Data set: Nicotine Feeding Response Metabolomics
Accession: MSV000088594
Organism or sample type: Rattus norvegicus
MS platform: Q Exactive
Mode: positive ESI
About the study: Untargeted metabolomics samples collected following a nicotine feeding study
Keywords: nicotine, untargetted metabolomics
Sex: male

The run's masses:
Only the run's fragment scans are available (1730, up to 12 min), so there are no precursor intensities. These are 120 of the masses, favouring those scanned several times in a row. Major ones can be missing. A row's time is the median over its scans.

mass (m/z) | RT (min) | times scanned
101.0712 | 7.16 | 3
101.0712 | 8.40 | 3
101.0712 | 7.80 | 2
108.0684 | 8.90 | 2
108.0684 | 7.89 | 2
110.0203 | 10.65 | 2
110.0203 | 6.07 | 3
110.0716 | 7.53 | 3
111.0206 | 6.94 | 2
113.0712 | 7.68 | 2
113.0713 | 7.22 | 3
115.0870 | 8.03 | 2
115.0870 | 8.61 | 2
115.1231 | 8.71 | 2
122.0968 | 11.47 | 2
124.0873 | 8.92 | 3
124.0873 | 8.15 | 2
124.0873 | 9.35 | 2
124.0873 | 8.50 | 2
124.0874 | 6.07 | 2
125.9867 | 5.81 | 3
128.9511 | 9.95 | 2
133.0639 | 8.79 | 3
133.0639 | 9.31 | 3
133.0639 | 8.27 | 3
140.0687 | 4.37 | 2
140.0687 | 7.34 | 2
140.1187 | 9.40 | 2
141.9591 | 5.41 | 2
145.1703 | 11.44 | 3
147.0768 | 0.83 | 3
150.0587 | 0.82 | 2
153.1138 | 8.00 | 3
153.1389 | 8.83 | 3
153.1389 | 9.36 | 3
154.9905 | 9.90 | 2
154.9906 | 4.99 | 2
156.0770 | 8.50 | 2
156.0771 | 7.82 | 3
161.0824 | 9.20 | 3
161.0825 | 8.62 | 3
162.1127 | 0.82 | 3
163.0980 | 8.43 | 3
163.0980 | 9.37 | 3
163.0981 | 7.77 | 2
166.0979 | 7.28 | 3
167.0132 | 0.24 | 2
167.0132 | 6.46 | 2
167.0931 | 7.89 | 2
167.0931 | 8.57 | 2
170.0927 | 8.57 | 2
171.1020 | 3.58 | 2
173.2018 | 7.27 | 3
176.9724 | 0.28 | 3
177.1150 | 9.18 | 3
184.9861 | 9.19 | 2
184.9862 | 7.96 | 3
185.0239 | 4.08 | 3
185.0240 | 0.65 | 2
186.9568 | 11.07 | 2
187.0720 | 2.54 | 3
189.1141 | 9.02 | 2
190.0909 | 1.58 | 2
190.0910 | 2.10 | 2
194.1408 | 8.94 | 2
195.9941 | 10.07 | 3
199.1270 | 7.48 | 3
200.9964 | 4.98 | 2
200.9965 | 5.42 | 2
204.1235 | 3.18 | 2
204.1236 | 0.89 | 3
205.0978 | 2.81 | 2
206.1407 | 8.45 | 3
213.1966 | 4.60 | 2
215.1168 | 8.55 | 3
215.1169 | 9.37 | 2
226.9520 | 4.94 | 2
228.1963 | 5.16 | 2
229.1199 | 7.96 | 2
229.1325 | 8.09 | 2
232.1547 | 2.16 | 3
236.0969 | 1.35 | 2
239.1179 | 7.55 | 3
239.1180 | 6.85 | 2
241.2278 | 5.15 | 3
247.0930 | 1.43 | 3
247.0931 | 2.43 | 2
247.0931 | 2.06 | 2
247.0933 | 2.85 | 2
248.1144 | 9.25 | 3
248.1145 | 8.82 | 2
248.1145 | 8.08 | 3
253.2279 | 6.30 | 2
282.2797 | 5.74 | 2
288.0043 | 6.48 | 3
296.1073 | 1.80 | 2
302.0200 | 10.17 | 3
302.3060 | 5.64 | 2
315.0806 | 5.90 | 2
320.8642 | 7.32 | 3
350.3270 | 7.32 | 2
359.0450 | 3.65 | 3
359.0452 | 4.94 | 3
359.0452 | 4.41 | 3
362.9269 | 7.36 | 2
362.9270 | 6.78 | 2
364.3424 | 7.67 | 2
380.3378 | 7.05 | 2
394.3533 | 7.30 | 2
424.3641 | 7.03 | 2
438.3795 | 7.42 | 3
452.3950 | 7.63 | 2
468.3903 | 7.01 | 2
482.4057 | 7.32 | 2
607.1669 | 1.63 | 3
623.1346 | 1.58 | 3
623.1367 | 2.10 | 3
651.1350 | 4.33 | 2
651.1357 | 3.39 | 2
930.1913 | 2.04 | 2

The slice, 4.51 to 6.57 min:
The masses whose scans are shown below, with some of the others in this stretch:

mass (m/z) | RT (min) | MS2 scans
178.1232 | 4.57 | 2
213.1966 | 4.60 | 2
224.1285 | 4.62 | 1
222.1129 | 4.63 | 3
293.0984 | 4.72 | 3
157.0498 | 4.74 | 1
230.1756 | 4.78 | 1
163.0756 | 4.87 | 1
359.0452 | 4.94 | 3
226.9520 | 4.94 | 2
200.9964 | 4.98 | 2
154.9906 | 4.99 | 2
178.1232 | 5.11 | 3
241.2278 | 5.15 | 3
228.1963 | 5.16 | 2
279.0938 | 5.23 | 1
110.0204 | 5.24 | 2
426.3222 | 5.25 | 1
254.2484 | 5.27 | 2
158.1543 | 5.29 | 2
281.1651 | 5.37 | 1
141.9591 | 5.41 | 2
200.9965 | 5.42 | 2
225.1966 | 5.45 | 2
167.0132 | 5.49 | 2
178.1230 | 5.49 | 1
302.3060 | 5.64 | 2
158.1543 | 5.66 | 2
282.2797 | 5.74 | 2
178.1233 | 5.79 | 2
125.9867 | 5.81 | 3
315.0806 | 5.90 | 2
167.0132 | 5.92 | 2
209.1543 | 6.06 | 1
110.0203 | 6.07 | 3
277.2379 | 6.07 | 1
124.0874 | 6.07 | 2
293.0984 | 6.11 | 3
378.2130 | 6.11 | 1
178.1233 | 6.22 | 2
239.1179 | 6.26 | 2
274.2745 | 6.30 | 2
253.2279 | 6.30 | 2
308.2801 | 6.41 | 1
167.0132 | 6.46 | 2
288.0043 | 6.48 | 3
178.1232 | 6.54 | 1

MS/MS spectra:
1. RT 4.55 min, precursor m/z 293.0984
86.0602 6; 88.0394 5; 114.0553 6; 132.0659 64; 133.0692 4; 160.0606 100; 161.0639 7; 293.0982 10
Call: [M+H]+ of EDTA (C10H16N2O8); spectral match. O=C(O)CN(CCN(CC(=O)O)CC(=O)O)CC(=O)O Isomers are not excluded.
Peaks:
- 293.0982: C10H17N2O8+ (precursor)
- 160.0606: C6H10NO4+ (*CCN(CC(=O)O)CC(=O)O)
- 132.0659: C5H10NO3+ loss of C5H7NO5
- 114.0553: C5H8NO2+ loss of C5H9NO6
- 88.0394: C3H6NO2+
- 86.0602: C4H8NO+

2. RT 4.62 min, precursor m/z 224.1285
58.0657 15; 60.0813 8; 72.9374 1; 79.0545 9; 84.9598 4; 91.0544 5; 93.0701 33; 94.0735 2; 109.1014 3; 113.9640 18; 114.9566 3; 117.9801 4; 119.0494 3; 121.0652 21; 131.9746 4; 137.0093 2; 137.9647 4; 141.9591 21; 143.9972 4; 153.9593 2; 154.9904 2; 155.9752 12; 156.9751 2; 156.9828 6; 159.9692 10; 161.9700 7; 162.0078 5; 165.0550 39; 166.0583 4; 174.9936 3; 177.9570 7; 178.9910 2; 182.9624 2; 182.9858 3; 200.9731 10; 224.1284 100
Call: The ion is C12H18NO3+. Estimated probability 1.00.
Peaks:
- 224.1284: C12H18NO3+ (precursor)
- 165.0550: C9H9O3+ loss of C3H9N
- 121.0652: C8H9O+ loss of C4H9NO2
- 119.0494: C8H7O+ loss of C4H11NO2
- 109.1014: C8H13+ loss of C4H5NO3
- 93.0701: C7H9+ loss of C5H9NO3
- 91.0544: C7H7+ loss of C5H11NO3
- 79.0545: C6H7+ loss of C6H11NO3
- 60.0813: C3H10N+ loss of C9H8O3
- 58.0657: C3H8N+ loss of C9H10O3

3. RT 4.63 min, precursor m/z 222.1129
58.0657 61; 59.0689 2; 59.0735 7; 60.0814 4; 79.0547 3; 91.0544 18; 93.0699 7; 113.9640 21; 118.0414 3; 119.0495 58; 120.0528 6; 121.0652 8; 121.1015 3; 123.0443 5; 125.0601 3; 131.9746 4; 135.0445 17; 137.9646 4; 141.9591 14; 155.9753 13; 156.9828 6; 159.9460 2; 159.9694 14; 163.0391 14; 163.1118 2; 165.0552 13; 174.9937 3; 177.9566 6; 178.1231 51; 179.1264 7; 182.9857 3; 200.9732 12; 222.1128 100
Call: The ion is C12H16NO3+. Estimated probability 1.00.
Peaks:
- 222.1128: C12H16NO3+ (precursor)
- 178.1231: C11H16NO+ loss of CO2
- 165.0552: C9H9O3+ loss of C3H7N
- 163.0391: C9H7O3+ loss of C3H9N
- 135.0445: C8H7O2+ loss of C4H9NO
- 125.0601: C7H9O2+ loss of C5H7NO
- 123.0443: C7H7O2+ loss of C5H9NO
- 121.1015: C9H13+ loss of C3H3NO3
- 121.0652: C8H9O+ loss of C4H7NO2
- 119.0495: C8H7O+ loss of C4H9NO2
- 93.0699: C7H9+ loss of C5H7NO3
- 91.0544: C7H7+ loss of C5H9NO3
- 79.0547: C6H7+ loss of C6H9NO3
- 60.0814: C3H10N+ loss of C9H6O3
- 58.0657: C3H8N+ loss of C9H8O3

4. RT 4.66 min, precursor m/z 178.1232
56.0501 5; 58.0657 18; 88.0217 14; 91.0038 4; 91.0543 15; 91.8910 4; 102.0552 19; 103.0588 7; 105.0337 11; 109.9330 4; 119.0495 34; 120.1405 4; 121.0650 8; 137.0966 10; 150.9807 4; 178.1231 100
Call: The ion is C11H16NO+. Estimated probability 0.99.
Chance of each structure for C11H16NO [M]+:
- (2-formylphenyl)methyl-trimethylazanium, C[N+](C)(C)Cc1ccccc1C=O (8%)
- [(E)-2-(4-hydroxyphenyl)ethenyl]-trimethylazanium, C[N+](C)(C)C=Cc1ccc(O)cc1 (5%)
- something else (87%)
Peaks:
- 178.1231: C11H16NO+ (precursor)
- 137.0966: C9H13O+ loss of C2H3N
- 121.0650: C8H9O+ loss of C3H7N
- 119.0495: C8H7O+ loss of C3H9N
- 105.0337: C7H5O+ loss of C4H11N
- 91.0543: C7H7+ loss of C4H9NO
- 58.0657: C3H8N+ loss of C8H8O
- 56.0501: C3H6N+ loss of C8H10O

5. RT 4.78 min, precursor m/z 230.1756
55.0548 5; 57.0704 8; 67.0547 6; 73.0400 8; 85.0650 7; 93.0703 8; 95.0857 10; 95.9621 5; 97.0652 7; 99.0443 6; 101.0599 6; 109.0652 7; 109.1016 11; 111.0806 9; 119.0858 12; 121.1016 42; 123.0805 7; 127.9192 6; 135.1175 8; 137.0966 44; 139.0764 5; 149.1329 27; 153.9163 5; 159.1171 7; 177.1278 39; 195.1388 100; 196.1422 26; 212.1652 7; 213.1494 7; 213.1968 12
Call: C12H24NO3+; most likely C12H20O3 as [M+NH4]+. No structure assigned. Estimated probability 0.93. Class: Lactones.
Peaks:
- 213.1494: C12H21O3+ loss of NH3
- 212.1652: C12H22NO2+ loss of H2O
- 195.1388: C12H19O2+ loss of H2O + NH3
- 177.1278: C12H17O+ loss of 2 H2O + NH3
- 159.1171: C12H15+
- 149.1329: C11H17+
- 137.0966: C9H13O+
- 135.1175: C10H15+
- 123.0805: C8H11O+
- 121.1016: C9H13+
- 119.0858: C9H11+
- 111.0806: C7H11O+ loss of C5H13NO2
- 109.1016: C8H13+ loss of C4H11NO3
- 109.0652: C7H9O+
- 101.0599: C5H9O2+ loss of C7H15NO
- 99.0443: C5H7O2+ loss of C7H17NO
- 97.0652: C6H9O+ loss of C6H15NO2
- 95.0857: C7H11+ loss of C5H13NO3
- 93.0703: C7H9+
- 85.0650: C5H9O+ loss of C7H15NO2
- 67.0547: C5H7+ loss of C7H17NO3
- 57.0704: C4H9+ loss of C8H15NO3
- 55.0548: C4H7+ loss of C8H17NO3

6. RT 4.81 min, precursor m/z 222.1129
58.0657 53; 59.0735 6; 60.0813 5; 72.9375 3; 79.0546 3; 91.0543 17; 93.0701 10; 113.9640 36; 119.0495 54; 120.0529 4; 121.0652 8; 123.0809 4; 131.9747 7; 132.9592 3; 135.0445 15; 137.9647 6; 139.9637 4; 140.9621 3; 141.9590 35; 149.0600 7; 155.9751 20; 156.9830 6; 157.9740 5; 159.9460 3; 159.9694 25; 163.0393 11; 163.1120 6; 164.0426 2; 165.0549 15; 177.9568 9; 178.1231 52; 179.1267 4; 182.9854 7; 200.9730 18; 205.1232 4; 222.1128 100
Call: The ion is C12H16NO3+. Estimated probability 1.00.
Peaks:
- 222.1128: C12H16NO3+ (precursor)
- 178.1231: C11H16NO+ loss of CO2
- 165.0549: C9H9O3+ loss of C3H7N
- 163.1120: C11H15O+ loss of CHNO2
- 163.0393: C9H7O3+ loss of C3H9N
- 149.0600: C9H9O2+ loss of C3H7NO
- 135.0445: C8H7O2+ loss of C4H9NO
- 123.0809: C8H11O+ loss of C4H5NO2
- 121.0652: C8H9O+ loss of C4H7NO2
- 119.0495: C8H7O+ loss of C4H9NO2
- 93.0701: C7H9+ loss of C5H7NO3
- 91.0543: C7H7+ loss of C5H9NO3
- 79.0546: C6H7+ loss of C6H9NO3
- 60.0813: C3H10N+ loss of C9H6O3
- 58.0657: C3H8N+ loss of C9H8O3

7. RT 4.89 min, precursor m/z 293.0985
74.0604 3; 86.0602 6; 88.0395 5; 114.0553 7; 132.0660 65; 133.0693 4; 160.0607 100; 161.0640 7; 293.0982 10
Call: Neutral formula C10H16N2O8 ([M+H]+); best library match EDTA, SMILES O=C(O)CN(CCN(CC(=O)O)CC(=O)O)CC(=O)O. Regioisomers cannot be ruled out by MS2.
Peaks:
- 293.0982: C10H17N2O8+ (precursor)
- 160.0607: C6H10NO4+ (*CCN(CC(=O)O)CC(=O)O)
- 132.0660: C5H10NO3+ loss of C5H7NO5
- 114.0553: C5H8NO2+ loss of C5H9NO6
- 88.0395: C3H6NO2+
- 86.0602: C4H8NO+
- 74.0604: C3H8NO+

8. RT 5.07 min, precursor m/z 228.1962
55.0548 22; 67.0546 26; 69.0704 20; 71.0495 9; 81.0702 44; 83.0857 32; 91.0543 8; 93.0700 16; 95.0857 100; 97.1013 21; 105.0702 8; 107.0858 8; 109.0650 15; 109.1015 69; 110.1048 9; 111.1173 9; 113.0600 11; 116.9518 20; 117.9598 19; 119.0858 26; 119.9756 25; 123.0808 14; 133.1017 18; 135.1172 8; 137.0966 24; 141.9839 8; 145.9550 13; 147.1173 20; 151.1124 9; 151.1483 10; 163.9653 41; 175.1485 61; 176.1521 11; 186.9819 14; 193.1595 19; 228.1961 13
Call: The ion is C13H26NO2+. Estimated probability 1.00. Class: Fatty Acyls.
Peaks:
- 228.1961: C13H26NO2+ (precursor)
- 193.1595: C13H21O+ loss of H2O + NH3
- 175.1485: C13H19+ loss of 2 H2O + NH3
- 151.1483: C11H19+ loss of C2H7NO2
- 151.1124: C10H15O+
- 147.1173: C11H15+
- 135.1172: C10H15+
- 133.1017: C10H13+
- 123.0808: C8H11O+
- 119.0858: C9H11+
- 113.0600: C6H9O2+ loss of C7H17N
- 111.1173: C8H15+ loss of C5H11NO2
- 109.1015: C8H13+ loss of C5H13NO2
- 109.0650: C7H9O+
- 107.0858: C8H11+
- 105.0702: C8H9+
- 97.1013: C7H13+ loss of C6H13NO2
- 95.0857: C7H11+ loss of C6H15NO2
- 93.0700: C7H9+
- 91.0543: C7H7+
- 83.0857: C6H11+ loss of C7H15NO2
- 81.0702: C6H9+ loss of C7H17NO2
- 71.0495: C4H7O+ loss of C9H19NO
- 69.0704: C5H9+ loss of C8H17NO2
- 67.0546: C5H7+ loss of C8H19NO2
- 55.0548: C4H7+ loss of C9H19NO2

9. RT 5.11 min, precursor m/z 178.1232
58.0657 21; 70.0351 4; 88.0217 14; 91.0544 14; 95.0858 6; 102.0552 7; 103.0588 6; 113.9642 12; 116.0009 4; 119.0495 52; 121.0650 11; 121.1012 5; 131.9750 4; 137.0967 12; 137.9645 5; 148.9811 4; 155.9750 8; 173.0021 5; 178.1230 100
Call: The ion is C11H16NO+. Estimated probability 0.99.
Chance of each structure for C11H16NO [M]+:
- (2-formylphenyl)methyl-trimethylazanium, C[N+](C)(C)Cc1ccccc1C=O (19%)
- [(E)-2-(4-hydroxyphenyl)ethenyl]-trimethylazanium, C[N+](C)(C)C=Cc1ccc(O)cc1 (9%)
- (3-formylphenyl)methyl-trimethylazanium, C[N+](C)(C)Cc1cccc(C=O)c1 (5%)
- trimethyl(phenacyl)azanium, C[N+](C)(C)CC(=O)c1ccccc1 (4%)
- something else (63%)
Peaks:
- 178.1230: C11H16NO+ (precursor)
- 137.0967: C9H13O+ loss of C2H3N
- 121.1012: C9H13+ loss of C2H3NO
- 121.0650: C8H9O+ loss of C3H7N
- 119.0495: C8H7O+ loss of C3H9N
- 95.0858: C7H11+ loss of C4H5NO
- 91.0544: C7H7+ loss of C4H9NO
- 58.0657: C3H8N+ loss of C8H8O

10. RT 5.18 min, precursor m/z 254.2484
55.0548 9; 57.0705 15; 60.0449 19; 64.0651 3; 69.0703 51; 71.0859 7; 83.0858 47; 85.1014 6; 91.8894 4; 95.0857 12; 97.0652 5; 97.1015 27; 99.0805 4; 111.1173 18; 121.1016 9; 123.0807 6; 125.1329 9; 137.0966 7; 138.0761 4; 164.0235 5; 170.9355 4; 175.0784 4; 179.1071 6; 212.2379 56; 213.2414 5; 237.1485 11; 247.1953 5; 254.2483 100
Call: C16H32NO+; most likely C16H31NO as [M+H]+. No structure assigned. Estimated probability 0.79.
Peaks:
- 254.2483: C16H32NO+ (precursor)
- 212.2379: C14H30N+ loss of C2H2O
- 137.0966: C9H13O+
- 125.1329: C9H17+ loss of C7H15NO
- 123.0807: C8H11O+
- 121.1016: C9H13+
- 111.1173: C8H15+ loss of C8H17NO
- 99.0805: C6H11O+ loss of C10H21N
- 97.1015: C7H13+ loss of C9H19NO
- 97.0652: C6H9O+ loss of C10H23N
- 95.0857: C7H11+ loss of C9H21NO
- 85.1014: C6H13+ loss of C10H19NO
- 83.0858: C6H11+ loss of C10H21NO
- 71.0859: C5H11+ loss of C11H21NO
- 69.0703: C5H9+ loss of C11H23NO
- 60.0449: C2H6NO+ loss of C14H26
- 57.0705: C4H9+ loss of C12H23NO
- 55.0548: C4H7+ loss of C12H25NO

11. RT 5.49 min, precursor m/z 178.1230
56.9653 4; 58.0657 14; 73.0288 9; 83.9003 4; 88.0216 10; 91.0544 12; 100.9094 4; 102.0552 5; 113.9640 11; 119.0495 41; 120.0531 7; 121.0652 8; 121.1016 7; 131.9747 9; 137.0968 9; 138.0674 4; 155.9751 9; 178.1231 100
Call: The ion is C11H16NO+. Estimated probability 1.00.
Chance of each structure for C11H16NO [M]+:
- trimethyl(phenacyl)azanium, C[N+](C)(C)CC(=O)c1ccccc1 (26%)
- (2-formylphenyl)methyl-trimethylazanium, C[N+](C)(C)Cc1ccccc1C=O (20%)
- (3-formylphenyl)methyl-trimethylazanium, C[N+](C)(C)Cc1cccc(C=O)c1 (13%)
- [(E)-2-(4-hydroxyphenyl)ethenyl]-trimethylazanium, C[N+](C)(C)C=Cc1ccc(O)cc1 (12%)
- (4-formylphenyl)methyl-trimethylazanium, C[N+](C)(C)Cc1ccc(C=O)cc1 (5%)
- something else (24%)
Peaks:
- 178.1231: C11H16NO+ (precursor)
- 137.0968: C9H13O+ loss of C2H3N
- 121.1016: C9H13+ loss of C2H3NO
- 121.0652: C8H9O+ loss of C3H7N
- 119.0495: C8H7O+ loss of C3H9N
- 91.0544: C7H7+ loss of C4H9NO
- 58.0657: C3H8N+ loss of C8H8O

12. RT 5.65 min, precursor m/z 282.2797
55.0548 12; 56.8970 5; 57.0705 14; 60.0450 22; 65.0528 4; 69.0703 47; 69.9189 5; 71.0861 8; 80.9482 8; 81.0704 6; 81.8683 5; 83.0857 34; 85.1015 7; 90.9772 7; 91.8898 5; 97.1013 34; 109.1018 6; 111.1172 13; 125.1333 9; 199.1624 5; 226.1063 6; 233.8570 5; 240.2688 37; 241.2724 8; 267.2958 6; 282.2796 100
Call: The ion is C18H36NO+. Estimated probability 1.00.
Chance of each structure:
- N-[(E)-hexadec-2-enyl]acetamide, CCCCCCCCCCCCCC=CCNC(C)=O as [M+H]+ (38%)
- N-[(2S,3R)-3-hydroxyhexadecan-2-yl]acetamide, CCCCCCCCCCCCCC(O)C(C)NC(C)=O as [M+H-H2O]+ (8%)
- something else (54%)
Peaks:
- 282.2796: C18H36NO+ (precursor)
- 240.2688: C16H34N+ loss of C2H2O
- 125.1333: C9H17+ loss of C9H19NO
- 111.1172: C8H15+ loss of C10H21NO
- 109.1018: C8H13+ loss of C10H23NO
- 97.1013: C7H13+ loss of C11H23NO
- 85.1015: C6H13+ loss of C12H23NO
- 83.0857: C6H11+ loss of C12H25NO
- 81.0704: C6H9+
- 71.0861: C5H11+
- 69.0703: C5H9+
- 60.0450: C2H6NO+
- 57.0705: C4H9+
- 55.0548: C4H7+

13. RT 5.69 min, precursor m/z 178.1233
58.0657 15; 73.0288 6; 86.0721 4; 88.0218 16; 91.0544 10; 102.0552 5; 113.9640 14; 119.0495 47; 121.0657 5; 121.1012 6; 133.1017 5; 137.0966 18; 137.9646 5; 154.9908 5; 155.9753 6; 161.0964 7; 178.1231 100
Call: The ion is C11H16NO+. Estimated probability 0.99.
Peaks:
- 178.1231: C11H16NO+ (precursor)
- 161.0964: C11H13O+ loss of NH3
- 137.0966: C9H13O+ loss of C2H3N
- 133.1017: C10H13+ loss of CH3NO
- 121.1012: C9H13+ loss of C2H3NO
- 121.0657: C8H9O+ loss of C3H7N
- 119.0495: C8H7O+ loss of C3H9N
- 91.0544: C7H7+ loss of C4H9NO
- 58.0657: C3H8N+ loss of C8H8O

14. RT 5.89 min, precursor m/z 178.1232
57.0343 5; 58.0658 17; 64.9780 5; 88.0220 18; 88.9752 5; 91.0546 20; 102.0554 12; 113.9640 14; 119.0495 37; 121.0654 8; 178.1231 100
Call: The ion is C11H16NO+. Estimated probability 1.00.
Chance of each structure for C11H16NO [M]+:
- (3-formylphenyl)methyl-trimethylazanium, C[N+](C)(C)Cc1cccc(C=O)c1 (33%)
- (2-formylphenyl)methyl-trimethylazanium, C[N+](C)(C)Cc1ccccc1C=O (27%)
- trimethyl(phenacyl)azanium, C[N+](C)(C)CC(=O)c1ccccc1 (16%)
- (4-formylphenyl)methyl-trimethylazanium, C[N+](C)(C)Cc1ccc(C=O)cc1 (4%)
- something else (20%)
Peaks:
- 178.1231: C11H16NO+ (precursor)
- 121.0654: C8H9O+ loss of C3H7N
- 119.0495: C8H7O+ loss of C3H9N
- 91.0546: C7H7+ loss of C4H9NO
- 58.0658: C3H8N+ loss of C8H8O
- 57.0343: C3H5O+ loss of C8H11N

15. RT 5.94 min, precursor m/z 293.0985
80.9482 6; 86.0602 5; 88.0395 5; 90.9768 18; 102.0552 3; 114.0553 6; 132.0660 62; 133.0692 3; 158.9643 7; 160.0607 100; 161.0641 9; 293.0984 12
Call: [M+H]+, C10H16N2O8, O=C(O)CN(CCN(CC(=O)O)CC(=O)O)CC(=O)O, EDTA [level 2].
Peaks:
- 293.0984: C10H17N2O8+ (precursor)
- 160.0607: C6H10NO4+ (*CCN(CC(=O)O)CC(=O)O)
- 132.0660: C5H10NO3+ loss of C5H7NO5
- 114.0553: C5H8NO2+ loss of C5H9NO6
- 102.0552: C4H8NO2+ loss of C6H9NO6
- 88.0395: C3H6NO2+
- 86.0602: C4H8NO+

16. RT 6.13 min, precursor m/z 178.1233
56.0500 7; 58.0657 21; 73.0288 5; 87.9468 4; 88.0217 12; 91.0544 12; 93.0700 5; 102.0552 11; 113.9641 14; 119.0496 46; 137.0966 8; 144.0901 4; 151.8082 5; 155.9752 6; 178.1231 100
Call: The ion is C11H16NO+. Estimated probability 1.00.
Chance of each structure for C11H16NO [M]+:
- trimethyl(phenacyl)azanium, C[N+](C)(C)CC(=O)c1ccccc1 (26%)
- (2-formylphenyl)methyl-trimethylazanium, C[N+](C)(C)Cc1ccccc1C=O (20%)
- (3-formylphenyl)methyl-trimethylazanium, C[N+](C)(C)Cc1cccc(C=O)c1 (13%)
- [(E)-2-(4-hydroxyphenyl)ethenyl]-trimethylazanium, C[N+](C)(C)C=Cc1ccc(O)cc1 (12%)
- (4-formylphenyl)methyl-trimethylazanium, C[N+](C)(C)Cc1ccc(C=O)cc1 (5%)
- something else (24%)
Peaks:
- 178.1231: C11H16NO+ (precursor)
- 137.0966: C9H13O+ loss of C2H3N
- 119.0496: C8H7O+ loss of C3H9N
- 93.0700: C7H9+ loss of C4H7NO
- 91.0544: C7H7+ loss of C4H9NO
- 58.0657: C3H8N+ loss of C8H8O
- 56.0500: C3H6N+ loss of C8H10O

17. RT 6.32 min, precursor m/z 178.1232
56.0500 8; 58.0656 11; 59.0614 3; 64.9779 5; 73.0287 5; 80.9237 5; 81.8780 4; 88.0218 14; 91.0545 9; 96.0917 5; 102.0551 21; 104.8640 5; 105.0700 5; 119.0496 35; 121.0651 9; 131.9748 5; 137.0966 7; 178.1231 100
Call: The ion is C11H16NO+. Estimated probability 0.99.
Chance of each structure for C11H16NO [M]+:
- (2-formylphenyl)methyl-trimethylazanium, C[N+](C)(C)Cc1ccccc1C=O (8%)
- [(E)-2-(4-hydroxyphenyl)ethenyl]-trimethylazanium, C[N+](C)(C)C=Cc1ccc(O)cc1 (5%)
- something else (87%)
Peaks:
- 178.1231: C11H16NO+ (precursor)
- 137.0966: C9H13O+ loss of C2H3N
- 121.0651: C8H9O+ loss of C3H7N
- 119.0496: C8H7O+ loss of C3H9N
- 105.0700: C8H9+ loss of C3H7NO
- 91.0545: C7H7+ loss of C4H9NO
- 58.0656: C3H8N+ loss of C8H8O
- 56.0500: C3H6N+ loss of C8H10O

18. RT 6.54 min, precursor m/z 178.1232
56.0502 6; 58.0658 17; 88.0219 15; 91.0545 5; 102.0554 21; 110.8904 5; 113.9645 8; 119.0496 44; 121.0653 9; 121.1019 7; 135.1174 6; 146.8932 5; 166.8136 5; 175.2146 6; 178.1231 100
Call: The ion is C11H16NO+. Estimated probability 0.99.
Chance of each structure for C11H16NO [M]+:
- (2-formylphenyl)methyl-trimethylazanium, C[N+](C)(C)Cc1ccccc1C=O (8%)
- [(E)-2-(4-hydroxyphenyl)ethenyl]-trimethylazanium, C[N+](C)(C)C=Cc1ccc(O)cc1 (5%)
- something else (87%)
Peaks:
- 178.1231: C11H16NO+ (precursor)
- 135.1174: C10H15+ loss of HNCO
- 121.1019: C9H13+ loss of C2H3NO
- 121.0653: C8H9O+ loss of C3H7N
- 119.0496: C8H7O+ loss of C3H9N
- 91.0545: C7H7+ loss of C4H9NO
- 58.0658: C3H8N+ loss of C8H8O
- 56.0502: C3H6N+ loss of C8H10O

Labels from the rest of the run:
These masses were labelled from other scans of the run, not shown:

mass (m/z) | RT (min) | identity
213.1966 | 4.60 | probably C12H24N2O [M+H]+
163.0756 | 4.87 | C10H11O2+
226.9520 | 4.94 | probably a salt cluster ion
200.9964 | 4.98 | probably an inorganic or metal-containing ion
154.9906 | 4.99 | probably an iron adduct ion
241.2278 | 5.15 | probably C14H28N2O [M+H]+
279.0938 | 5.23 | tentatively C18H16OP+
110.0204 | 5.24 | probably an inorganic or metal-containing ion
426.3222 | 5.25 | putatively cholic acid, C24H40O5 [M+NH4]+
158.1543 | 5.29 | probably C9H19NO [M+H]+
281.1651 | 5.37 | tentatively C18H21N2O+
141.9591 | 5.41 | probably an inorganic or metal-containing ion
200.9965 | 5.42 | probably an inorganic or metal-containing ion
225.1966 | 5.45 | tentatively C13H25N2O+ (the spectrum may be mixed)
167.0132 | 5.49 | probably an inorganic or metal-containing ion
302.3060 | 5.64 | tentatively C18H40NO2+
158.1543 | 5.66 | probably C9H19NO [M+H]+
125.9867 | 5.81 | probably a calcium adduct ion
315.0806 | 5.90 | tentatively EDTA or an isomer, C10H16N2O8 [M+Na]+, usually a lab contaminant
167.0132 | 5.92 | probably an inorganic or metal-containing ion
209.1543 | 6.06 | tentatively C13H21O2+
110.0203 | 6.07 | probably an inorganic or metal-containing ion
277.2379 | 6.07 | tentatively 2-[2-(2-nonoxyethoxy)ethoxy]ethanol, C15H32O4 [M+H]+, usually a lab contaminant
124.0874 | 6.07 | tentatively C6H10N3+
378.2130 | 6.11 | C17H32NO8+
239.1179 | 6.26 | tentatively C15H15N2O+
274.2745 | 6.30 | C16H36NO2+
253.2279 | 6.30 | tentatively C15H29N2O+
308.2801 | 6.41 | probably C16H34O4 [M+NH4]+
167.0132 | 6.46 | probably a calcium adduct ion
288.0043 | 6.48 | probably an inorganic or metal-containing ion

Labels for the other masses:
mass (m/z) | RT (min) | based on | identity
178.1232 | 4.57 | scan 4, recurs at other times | C11H16NO+ (perhaps background, or a peak's tail)
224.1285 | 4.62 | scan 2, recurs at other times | C12H18NO3+ (perhaps background, or a peak's tail)
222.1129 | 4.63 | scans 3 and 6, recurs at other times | C12H16NO3+ (perhaps background, or a peak's tail)
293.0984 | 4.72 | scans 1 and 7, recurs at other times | putatively EDTA, C10H16N2O8 [M+H]+, usually a lab contaminant (perhaps background, or a peak's tail)
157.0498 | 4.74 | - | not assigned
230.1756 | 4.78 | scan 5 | probably C12H20O3 [M+NH4]+
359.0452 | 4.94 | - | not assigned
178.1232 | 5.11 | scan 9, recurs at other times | C11H16NO+ (perhaps background, or a peak's tail)
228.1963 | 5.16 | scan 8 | C13H26NO2+
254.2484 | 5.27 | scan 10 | probably C16H31NO [M+H]+
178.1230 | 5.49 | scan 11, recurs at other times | C11H16NO+ (perhaps background, or a peak's tail)
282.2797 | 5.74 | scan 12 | C18H36NO+
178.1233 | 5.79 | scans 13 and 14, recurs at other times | C11H16NO+ (perhaps background, or a peak's tail)
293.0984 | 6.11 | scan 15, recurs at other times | putatively EDTA, C10H16N2O8 [M+H]+, usually a lab contaminant (perhaps background, or a peak's tail)
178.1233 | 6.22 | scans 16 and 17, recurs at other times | C11H16NO+ (perhaps background, or a peak's tail)
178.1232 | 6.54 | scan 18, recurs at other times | C11H16NO+ (perhaps background, or a peak's tail)